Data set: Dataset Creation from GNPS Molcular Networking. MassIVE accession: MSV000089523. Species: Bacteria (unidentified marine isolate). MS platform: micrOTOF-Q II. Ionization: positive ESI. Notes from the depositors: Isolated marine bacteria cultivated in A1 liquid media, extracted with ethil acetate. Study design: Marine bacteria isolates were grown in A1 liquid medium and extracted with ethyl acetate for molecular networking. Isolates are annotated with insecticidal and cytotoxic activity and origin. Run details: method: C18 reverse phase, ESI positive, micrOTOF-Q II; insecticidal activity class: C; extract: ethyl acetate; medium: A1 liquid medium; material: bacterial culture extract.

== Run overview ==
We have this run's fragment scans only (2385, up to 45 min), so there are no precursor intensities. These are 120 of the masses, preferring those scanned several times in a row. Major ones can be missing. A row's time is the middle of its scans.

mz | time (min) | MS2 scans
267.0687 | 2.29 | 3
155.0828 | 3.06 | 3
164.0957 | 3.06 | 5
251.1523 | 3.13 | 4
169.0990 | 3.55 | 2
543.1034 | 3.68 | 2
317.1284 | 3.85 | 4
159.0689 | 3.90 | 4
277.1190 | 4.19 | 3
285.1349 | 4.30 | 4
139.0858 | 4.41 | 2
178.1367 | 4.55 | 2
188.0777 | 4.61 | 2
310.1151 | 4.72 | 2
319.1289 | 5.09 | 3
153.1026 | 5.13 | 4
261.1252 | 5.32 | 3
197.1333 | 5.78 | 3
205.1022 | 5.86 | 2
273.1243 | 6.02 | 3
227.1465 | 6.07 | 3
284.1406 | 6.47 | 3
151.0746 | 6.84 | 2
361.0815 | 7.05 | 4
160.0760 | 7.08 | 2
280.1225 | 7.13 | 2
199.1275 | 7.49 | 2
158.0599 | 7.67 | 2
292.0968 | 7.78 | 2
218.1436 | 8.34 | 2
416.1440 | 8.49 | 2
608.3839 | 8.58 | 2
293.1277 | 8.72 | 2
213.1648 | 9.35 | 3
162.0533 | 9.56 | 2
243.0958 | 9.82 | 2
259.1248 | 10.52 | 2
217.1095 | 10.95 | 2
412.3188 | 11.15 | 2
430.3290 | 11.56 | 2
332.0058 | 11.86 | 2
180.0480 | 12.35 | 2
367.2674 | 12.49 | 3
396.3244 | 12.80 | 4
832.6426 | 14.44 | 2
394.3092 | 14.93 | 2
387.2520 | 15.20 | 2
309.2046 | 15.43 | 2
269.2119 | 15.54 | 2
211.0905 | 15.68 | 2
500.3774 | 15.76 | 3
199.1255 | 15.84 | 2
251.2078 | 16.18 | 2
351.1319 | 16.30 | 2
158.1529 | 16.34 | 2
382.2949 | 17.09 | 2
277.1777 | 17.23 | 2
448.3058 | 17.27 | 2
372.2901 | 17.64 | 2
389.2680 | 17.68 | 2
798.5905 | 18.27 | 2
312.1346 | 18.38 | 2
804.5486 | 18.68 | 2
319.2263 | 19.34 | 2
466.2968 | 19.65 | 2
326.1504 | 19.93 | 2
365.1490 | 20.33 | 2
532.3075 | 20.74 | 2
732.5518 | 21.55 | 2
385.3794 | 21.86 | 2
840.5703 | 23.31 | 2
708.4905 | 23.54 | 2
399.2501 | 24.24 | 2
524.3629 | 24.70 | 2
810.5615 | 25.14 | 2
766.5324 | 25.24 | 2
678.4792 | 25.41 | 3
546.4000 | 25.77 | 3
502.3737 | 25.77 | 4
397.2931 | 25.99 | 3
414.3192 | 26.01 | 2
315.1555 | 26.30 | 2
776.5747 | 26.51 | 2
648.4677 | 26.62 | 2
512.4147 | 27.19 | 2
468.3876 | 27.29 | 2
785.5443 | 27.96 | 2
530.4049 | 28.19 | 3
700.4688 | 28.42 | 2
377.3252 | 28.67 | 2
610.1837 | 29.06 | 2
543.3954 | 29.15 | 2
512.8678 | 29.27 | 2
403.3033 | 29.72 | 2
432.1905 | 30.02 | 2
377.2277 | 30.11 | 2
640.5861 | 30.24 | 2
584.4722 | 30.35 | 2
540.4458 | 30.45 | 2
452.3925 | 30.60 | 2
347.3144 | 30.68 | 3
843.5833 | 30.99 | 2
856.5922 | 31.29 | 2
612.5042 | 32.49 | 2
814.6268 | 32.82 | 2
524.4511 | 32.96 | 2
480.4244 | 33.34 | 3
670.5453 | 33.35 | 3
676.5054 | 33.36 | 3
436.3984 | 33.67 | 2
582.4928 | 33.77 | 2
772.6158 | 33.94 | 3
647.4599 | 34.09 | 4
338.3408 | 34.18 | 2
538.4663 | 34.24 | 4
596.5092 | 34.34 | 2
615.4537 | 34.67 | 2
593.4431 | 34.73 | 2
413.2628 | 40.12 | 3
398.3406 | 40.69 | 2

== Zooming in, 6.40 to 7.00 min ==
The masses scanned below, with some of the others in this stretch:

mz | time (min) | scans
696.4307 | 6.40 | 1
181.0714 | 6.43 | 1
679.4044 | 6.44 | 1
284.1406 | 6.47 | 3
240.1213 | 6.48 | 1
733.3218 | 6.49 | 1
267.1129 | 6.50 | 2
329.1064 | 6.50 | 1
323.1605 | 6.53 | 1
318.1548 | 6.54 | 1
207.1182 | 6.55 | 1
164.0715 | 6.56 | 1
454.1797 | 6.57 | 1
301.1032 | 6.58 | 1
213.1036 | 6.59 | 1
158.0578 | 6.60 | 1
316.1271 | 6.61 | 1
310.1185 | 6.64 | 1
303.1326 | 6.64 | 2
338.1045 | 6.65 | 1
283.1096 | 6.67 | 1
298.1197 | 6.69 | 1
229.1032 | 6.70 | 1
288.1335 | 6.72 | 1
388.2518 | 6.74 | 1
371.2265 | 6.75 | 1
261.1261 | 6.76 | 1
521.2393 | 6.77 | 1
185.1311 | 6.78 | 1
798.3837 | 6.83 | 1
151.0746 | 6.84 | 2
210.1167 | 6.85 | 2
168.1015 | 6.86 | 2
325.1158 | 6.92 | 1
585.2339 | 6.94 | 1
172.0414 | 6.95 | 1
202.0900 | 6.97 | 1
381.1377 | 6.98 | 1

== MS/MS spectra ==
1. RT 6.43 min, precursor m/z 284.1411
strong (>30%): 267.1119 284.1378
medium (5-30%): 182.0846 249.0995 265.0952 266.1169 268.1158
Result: Reads as metal adduct ion. Confidence 0.69.

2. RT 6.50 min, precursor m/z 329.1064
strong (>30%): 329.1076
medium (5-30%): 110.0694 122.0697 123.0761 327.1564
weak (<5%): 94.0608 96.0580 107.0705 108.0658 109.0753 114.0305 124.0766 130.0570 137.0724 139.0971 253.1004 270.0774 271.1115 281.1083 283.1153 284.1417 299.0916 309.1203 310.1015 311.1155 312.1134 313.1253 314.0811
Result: Fragments with one fitting formula: 109.0753 C6H9N2+, 108.0658 C3H10NO3+, 107.0705 C4H11O3+. No formula scored well. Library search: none.

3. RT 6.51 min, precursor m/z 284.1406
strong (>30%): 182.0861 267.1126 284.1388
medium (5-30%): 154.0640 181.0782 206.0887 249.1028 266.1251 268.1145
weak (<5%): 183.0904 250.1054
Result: Reads as metal adduct ion. Confidence 0.69.

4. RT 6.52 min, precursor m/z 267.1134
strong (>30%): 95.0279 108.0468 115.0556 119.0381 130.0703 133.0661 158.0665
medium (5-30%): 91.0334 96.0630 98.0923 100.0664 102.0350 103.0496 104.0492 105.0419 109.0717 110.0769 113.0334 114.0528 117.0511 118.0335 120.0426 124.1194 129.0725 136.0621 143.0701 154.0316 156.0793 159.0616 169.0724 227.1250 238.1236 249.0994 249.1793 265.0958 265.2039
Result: Fragments with one fitting formula: 113.0334 C4H5N2O2+, 104.0492 C7H6N+. No formula scored well. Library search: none.

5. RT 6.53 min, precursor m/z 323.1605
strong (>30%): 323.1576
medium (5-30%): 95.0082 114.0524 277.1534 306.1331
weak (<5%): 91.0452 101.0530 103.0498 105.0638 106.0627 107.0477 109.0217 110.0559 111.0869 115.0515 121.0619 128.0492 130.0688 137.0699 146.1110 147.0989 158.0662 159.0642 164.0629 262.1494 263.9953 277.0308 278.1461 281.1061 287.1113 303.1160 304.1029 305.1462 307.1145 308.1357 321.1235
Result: Likely formula C16H22N2O5 ([M+H]+, ion C16H23N2O5+).

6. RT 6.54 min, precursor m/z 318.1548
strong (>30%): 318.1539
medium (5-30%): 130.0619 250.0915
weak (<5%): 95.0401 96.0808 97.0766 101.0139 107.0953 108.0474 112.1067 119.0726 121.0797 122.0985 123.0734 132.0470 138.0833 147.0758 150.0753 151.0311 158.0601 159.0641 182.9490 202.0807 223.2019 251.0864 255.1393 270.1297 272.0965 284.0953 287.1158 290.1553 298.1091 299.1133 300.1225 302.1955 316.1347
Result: Neutral losses: C5H8 to 250.0915. Fragments with one fitting formula: 97.0766 C5H9N2+, 96.0808 C6H10N+. No formula scored well. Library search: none.

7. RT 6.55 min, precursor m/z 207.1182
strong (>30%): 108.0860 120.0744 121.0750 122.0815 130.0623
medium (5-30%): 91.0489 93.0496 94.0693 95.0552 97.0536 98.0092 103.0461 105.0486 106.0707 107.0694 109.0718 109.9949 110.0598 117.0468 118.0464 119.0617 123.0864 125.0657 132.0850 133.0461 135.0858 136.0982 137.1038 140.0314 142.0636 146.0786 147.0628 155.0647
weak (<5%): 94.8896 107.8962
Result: Neutral losses: C2H5NO2 to 132.0850. No formula scored well. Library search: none.

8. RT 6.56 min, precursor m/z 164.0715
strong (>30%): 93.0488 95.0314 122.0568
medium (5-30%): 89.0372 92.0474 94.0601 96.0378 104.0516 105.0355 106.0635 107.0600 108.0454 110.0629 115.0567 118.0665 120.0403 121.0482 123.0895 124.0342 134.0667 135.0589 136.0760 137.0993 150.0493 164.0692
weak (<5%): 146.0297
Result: Neutral losses: CO to 136.0760, CH2O2 to 118.0665. Fragments with one fitting formula: 136.0760 C8H10NO+. Possible markers: 136.0760 (tyrosine immonium). No formula scored well. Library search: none.

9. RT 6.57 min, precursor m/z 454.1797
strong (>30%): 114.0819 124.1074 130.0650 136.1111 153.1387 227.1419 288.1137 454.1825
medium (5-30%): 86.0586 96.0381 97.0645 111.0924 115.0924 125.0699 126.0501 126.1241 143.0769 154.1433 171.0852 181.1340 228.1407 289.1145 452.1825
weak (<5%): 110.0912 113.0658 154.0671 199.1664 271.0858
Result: Fragments with one fitting formula: 153.1387 C9H17N2+, 136.1111 C9H14N+, 130.0650 C9H8N+, 86.0586 C4H8NO+. Possible markers: 130.0650 (indole methylene). No formula scored well. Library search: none.

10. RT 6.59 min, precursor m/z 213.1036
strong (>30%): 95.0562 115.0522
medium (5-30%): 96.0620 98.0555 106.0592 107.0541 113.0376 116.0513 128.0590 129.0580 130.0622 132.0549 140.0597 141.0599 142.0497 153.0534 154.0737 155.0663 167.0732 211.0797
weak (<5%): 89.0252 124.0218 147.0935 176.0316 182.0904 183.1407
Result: No formula scored well. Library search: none.

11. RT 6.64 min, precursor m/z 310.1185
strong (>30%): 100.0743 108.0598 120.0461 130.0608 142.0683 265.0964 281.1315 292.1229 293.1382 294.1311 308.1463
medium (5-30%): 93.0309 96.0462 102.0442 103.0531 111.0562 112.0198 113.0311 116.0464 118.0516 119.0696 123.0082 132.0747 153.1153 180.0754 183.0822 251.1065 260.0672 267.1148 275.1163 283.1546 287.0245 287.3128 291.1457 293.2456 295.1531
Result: Neutral losses: CH3NO to 265.0964. Fragments with one fitting formula: 119.0696 C5H11O3+. No formula scored well. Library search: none.

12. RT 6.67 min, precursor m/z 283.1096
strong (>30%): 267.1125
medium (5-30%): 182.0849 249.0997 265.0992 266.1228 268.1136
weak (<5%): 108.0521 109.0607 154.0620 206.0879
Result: Tentative formulas, best first: C13H16FN2O4+, score 0.12. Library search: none.

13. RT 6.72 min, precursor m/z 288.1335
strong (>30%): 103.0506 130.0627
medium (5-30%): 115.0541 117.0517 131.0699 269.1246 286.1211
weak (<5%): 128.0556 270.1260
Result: Tentative formulas, best first: C15H18N3O3+, score 0.68. If right, neutral C15H17N3O3, [M+H]+. Under C15H18N3O3+: assigned ions: 131.0699 C6H11O3+, 115.0541 C9H7+, 103.0506 C3H7N2O2+. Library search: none.

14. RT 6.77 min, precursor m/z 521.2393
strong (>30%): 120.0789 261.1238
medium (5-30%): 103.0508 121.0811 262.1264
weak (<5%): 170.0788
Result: The ion is C28H33N4O6+.

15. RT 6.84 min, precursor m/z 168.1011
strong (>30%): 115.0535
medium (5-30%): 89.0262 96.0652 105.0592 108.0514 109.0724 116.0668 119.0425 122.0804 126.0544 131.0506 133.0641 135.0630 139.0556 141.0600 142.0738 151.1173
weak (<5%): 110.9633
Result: The ion is C9H14NO2+. Confidence 0.95.
Fragment ions:
- 133.0641 C9H9O+ loss of H2O + NH3
- 126.0544 C6H8NO2+ loss of C3H6
- 115.0535 C9H7+ loss of 2 H2O + NH3

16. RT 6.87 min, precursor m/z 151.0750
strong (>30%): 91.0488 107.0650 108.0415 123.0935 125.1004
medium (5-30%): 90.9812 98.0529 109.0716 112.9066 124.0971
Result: Ion formula probably C9H11O2+. Some main peaks are unassigned, so the spectrum may be mixed.

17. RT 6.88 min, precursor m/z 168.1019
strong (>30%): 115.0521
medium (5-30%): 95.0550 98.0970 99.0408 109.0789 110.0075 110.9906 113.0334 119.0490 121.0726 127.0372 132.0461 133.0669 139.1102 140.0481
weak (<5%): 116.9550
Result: Ion formula probably C9H14NO2+. Some main peaks are unassigned, so the spectrum may be mixed.

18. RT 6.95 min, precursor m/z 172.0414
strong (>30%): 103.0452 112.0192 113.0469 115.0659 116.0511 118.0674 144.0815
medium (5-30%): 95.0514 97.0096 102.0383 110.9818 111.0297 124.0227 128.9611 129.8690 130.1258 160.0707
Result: Neutral losses: C2H4O2 to 112.0192, C2H5NO2 to 97.0096. No formula scored well. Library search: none.

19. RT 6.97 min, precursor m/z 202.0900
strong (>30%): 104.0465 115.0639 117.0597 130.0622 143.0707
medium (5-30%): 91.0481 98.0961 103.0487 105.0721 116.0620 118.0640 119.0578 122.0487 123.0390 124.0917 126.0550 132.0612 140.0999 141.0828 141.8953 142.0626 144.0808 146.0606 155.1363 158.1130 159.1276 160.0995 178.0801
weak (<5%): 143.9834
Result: Fragments with one fitting formula: 126.0550 C6H8NO2+, 103.0487 C3H7N2O2+, 98.0961 C6H12N+. No formula scored well. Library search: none.

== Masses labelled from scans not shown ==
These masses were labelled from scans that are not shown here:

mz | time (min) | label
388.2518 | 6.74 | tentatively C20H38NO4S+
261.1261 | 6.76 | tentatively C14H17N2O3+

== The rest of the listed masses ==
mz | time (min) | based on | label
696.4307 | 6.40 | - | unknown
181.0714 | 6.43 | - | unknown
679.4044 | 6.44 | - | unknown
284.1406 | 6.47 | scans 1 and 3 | probably a metal adduct ion
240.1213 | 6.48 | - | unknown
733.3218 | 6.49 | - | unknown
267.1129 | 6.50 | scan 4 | unknown
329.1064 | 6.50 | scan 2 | unknown
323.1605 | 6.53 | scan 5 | probably C16H22N2O5 [M+H]+
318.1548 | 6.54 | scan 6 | unknown
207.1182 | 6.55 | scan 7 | unknown
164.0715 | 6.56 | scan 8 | unknown
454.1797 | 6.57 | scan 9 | unknown
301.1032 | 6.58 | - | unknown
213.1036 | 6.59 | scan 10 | unknown
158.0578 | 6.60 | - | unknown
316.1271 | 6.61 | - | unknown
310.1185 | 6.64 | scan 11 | unknown
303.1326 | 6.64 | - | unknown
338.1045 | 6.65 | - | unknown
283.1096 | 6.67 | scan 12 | unknown
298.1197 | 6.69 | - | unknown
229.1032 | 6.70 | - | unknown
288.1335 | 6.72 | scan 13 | unknown
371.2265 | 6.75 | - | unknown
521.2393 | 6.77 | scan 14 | probably C28H33N4O6+
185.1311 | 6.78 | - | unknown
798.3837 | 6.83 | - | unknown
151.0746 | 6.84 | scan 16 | tentatively C9H11O2+ (the spectrum may be mixed)
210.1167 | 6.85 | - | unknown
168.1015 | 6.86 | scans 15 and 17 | C9H14NO2+
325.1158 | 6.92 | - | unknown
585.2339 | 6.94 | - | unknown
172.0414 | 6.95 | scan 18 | unknown
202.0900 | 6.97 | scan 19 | unknown
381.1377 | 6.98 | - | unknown